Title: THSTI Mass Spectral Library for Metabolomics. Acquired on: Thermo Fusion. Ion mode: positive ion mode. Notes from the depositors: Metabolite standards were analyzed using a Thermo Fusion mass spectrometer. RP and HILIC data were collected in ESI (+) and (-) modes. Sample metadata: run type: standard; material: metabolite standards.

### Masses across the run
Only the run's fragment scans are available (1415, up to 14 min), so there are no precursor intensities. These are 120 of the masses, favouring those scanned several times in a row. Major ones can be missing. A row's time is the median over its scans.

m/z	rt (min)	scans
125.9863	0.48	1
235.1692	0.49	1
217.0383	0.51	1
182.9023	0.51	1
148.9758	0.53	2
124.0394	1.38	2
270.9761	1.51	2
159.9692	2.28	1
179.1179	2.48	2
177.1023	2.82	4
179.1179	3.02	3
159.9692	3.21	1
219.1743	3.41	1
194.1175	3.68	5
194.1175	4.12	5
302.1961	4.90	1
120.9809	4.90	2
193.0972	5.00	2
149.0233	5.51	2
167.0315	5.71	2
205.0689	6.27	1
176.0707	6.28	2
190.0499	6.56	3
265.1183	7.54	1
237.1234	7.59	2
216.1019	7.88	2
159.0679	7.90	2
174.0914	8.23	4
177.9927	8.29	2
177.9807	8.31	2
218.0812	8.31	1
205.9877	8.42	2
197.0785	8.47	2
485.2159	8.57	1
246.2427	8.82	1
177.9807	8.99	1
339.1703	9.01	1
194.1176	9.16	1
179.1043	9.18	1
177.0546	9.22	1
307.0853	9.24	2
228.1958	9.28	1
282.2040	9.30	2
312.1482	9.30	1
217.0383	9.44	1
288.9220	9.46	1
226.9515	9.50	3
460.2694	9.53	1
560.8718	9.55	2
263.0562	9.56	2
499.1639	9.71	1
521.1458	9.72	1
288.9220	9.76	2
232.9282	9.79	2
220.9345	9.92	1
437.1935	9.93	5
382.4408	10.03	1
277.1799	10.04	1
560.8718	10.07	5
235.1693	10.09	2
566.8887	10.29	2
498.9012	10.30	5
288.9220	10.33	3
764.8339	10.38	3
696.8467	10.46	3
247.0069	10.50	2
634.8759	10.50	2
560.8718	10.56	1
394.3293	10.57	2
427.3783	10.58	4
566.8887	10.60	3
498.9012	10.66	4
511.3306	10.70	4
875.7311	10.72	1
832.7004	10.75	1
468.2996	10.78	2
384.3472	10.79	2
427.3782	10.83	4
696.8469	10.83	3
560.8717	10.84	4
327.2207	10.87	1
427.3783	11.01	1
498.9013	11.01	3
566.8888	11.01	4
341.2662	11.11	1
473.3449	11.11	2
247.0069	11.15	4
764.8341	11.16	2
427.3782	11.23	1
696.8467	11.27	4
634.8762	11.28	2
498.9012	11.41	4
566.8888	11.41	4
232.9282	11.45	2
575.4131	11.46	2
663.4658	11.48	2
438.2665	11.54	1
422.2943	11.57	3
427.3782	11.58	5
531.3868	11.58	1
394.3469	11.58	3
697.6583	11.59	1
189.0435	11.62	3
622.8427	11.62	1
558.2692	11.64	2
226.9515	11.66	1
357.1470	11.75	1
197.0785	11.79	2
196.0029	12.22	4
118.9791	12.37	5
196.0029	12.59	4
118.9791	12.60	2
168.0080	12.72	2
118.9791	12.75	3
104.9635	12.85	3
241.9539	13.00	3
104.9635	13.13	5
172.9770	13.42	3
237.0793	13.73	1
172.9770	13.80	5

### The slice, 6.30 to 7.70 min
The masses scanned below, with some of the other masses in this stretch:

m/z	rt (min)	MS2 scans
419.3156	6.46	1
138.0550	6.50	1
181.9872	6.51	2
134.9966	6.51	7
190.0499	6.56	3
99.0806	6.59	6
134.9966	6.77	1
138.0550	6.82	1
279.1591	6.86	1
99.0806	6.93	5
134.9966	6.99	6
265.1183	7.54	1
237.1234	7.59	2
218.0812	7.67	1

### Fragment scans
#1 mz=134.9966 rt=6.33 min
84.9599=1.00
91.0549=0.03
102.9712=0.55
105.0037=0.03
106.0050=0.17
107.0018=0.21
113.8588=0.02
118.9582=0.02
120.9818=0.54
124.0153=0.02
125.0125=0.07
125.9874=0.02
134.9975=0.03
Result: Likely calcium adduct ion: CaC2H7O4+.

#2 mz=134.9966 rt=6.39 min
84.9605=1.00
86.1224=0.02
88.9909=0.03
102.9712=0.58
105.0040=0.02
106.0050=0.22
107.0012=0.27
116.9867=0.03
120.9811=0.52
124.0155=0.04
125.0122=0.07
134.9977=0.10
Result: Reads as metal adduct ion.

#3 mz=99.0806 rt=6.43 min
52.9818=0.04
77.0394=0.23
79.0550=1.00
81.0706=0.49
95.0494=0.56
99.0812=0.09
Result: Likely formula C6H10O ([M+H]+, ion C6H11O+).

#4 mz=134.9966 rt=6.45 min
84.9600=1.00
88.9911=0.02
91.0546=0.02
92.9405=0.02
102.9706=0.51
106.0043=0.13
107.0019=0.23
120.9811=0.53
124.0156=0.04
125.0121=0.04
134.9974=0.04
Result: Reads as metal adduct ion.

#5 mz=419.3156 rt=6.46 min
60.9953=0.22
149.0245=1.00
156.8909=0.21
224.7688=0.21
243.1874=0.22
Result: Best ion formula, uncertain: C26H43O4+.

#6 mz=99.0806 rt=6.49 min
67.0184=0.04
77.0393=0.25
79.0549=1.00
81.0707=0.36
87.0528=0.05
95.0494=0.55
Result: Likely formula C6H10O ([M+H]+, ion C6H11O+).

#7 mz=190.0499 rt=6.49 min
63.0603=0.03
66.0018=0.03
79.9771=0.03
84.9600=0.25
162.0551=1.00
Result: Likely formula C10H7NO3 ([M+H]+, ion C10H8NO3+).
Peaks:
- 162.0551: C9H8NO2+ (loss of CO)
Candidates for C10H7NO3 [M+H]+, with the chance of each:
- Kynurenic acid, O=C(O)c1cc(=O)c2ccccc2[nH]1: 41%
- (8-hydroxyquinolin-2-yl) formate, O=COc1ccc2cccc(O)c2n1: 5%
- not listed: 54%

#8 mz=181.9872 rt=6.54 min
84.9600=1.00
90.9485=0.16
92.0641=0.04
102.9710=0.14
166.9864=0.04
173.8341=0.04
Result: Reads as inorganic or metal-containing ion. This scan alone may not settle the call.

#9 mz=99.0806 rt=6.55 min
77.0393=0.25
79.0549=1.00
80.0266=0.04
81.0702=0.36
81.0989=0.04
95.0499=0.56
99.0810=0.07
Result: Likely formula C6H10O ([M+H]+, ion C6H11O+).

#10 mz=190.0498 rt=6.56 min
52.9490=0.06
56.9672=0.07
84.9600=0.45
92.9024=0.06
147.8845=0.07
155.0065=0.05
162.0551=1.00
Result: Tentatively Kynurenic acid, O=C(O)c1cc(=O)c2ccccc2[nH]1 (C10H7NO3, [M+H]+).
Peaks:
- 162.0551: C9H8NO2+ (loss of CO)
Candidates for C10H7NO3 [M+H]+, with the chance of each:
- Kynurenic acid, O=C(O)c1cc(=O)c2ccccc2[nH]1: 68%
- 8-hydroxy-2-quinolinecarboxylic acid, O=C(O)c1ccc2cccc(O)c2n1: 4%
- not listed: 28%

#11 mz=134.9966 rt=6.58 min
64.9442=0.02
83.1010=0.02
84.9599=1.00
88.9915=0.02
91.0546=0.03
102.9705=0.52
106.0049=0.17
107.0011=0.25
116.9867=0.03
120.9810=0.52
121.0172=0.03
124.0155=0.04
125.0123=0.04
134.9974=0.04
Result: Reads as metal adduct ion.

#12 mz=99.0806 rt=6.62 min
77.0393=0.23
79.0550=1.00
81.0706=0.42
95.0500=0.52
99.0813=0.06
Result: Likely formula C6H10O ([M+H]+, ion C6H11O+).

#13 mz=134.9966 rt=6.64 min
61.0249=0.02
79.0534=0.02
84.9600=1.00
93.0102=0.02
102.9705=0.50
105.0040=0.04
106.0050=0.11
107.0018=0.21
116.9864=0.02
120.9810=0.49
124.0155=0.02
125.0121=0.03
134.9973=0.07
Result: Reads as metal adduct ion.

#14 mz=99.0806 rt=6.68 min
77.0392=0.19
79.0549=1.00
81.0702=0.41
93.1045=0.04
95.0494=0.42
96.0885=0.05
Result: Likely formula C6H10O ([M+H]+, ion C6H11O+).

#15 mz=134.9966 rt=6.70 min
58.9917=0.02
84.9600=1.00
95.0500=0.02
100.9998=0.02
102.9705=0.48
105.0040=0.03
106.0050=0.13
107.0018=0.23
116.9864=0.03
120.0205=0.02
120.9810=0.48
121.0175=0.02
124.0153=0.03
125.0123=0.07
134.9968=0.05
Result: Reads as metal adduct ion.

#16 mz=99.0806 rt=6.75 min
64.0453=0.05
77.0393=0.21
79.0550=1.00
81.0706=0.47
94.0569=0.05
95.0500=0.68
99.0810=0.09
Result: Likely formula C6H10O ([M+H]+, ion C6H11O+).

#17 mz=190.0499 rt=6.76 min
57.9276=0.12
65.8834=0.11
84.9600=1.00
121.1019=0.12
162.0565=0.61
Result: Best ion formula, uncertain: C10H8NO3+. Much of the strong signal is not assigned to this ion.

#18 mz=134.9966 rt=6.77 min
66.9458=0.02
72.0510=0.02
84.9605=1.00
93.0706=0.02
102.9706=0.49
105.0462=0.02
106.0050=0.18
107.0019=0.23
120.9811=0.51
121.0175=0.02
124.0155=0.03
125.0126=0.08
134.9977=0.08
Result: Likely calcium adduct ion: CaC2H7O4+.

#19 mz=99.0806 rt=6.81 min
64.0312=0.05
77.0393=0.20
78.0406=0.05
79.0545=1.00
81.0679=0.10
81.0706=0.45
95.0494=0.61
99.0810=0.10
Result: Likely formula C6H10O ([M+H]+, ion C6H11O+).

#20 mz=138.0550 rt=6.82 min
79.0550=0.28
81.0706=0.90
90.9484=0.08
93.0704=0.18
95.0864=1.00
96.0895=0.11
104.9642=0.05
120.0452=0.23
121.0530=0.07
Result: Ion formula C7H8NO2+; adduct and structure open. Much of the strong signal is not assigned to this ion.

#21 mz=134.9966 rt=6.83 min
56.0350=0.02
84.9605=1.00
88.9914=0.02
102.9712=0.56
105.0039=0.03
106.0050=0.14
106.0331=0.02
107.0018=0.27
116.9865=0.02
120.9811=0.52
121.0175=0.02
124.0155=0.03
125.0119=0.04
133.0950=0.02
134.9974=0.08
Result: Reads as metal adduct ion.

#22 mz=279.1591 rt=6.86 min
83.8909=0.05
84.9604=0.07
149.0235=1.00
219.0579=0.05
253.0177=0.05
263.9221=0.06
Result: Likely formula C16H22O4 ([M+H]+, ion C16H23O4+). Likely class: Benzene and substituted derivatives.
Peaks:
- 149.0235: C8H5O3+

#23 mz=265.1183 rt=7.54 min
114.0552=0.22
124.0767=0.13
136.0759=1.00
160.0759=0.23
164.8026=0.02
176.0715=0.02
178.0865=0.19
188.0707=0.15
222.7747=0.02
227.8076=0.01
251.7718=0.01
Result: N-gamma-Acetyl-N-2-formyl-5-methoxykynurenamine, C13H16N2O4, [M+H]+, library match (level 2). SMILES COc1ccc(NC=O)c(C(=O)CCNC(C)=O)c1.
Peaks:
- 114.0552: C5H8NO2+ (*C(=O)CCNC(C)=O)
- 124.0767: C7H10NO+
- 136.0759: C8H10NO+
- 160.0759: C10H10NO+
- 176.0715: C10H10NO2+ (loss of C3H7NO2)
- 178.0865: C10H12NO2+ (loss of C3H5NO2)
- 188.0707: C11H10NO2+ (loss of C2H7NO2)

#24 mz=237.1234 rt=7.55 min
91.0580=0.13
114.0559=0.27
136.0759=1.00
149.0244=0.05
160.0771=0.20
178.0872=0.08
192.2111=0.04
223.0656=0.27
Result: Likely formula C12H16N2O3 ([M+H]+, ion C12H17N2O3+).
Peaks:
- 114.0559: C5H8NO2+
- 136.0759: C8H10NO+
- 178.0872: C10H12NO2+ (loss of C2H5NO)
Candidates for C12H16N2O3 [M+H]+, with the chance of each:
- N1-Acetyl-5-methoxykynuramine, COc1ccc(N)c(C(=O)CCNC(C)=O)c1: 49%
- not listed: 51%

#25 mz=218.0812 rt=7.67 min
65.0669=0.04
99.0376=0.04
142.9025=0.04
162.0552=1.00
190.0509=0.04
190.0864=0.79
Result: Ion formula C12H12NO3+; adduct and structure open.
Peaks:
- 162.0552: C9H8NO2+ (loss of C3H4O)
- 190.0864: C11H12NO2+ (loss of CO)

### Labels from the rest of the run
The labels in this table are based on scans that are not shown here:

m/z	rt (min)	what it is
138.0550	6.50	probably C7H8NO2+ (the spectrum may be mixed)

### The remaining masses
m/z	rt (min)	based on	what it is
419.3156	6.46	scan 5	tentatively C26H43O4+
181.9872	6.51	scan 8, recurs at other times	probably an inorganic or metal-containing ion (perhaps background, or a peak's tail)
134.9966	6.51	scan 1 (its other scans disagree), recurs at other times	probably a calcium adduct ion (perhaps background, or a peak's tail)
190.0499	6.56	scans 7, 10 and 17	tentatively Kynurenic acid, C10H7NO3 [M+H]+
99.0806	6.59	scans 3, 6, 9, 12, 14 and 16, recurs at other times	probably C6H10O [M+H]+ (perhaps background, or a peak's tail)
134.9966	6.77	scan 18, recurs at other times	probably a calcium adduct ion (perhaps background, or a peak's tail)
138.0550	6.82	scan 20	probably C7H8NO2+ (the spectrum may be mixed)
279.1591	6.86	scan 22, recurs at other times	probably C16H22O4 [M+H]+ (perhaps background, or a peak's tail)
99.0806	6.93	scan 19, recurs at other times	probably C6H10O [M+H]+ (perhaps background, or a peak's tail)
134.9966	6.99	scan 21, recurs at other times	probably a metal adduct ion (perhaps background, or a peak's tail)
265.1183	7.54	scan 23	putatively N-gamma-Acetyl-N-2-formyl-5-methoxykynurenamine, C13H16N2O4 [M+H]+
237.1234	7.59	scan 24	probably C12H16N2O3 [M+H]+
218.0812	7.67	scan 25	C12H12NO3+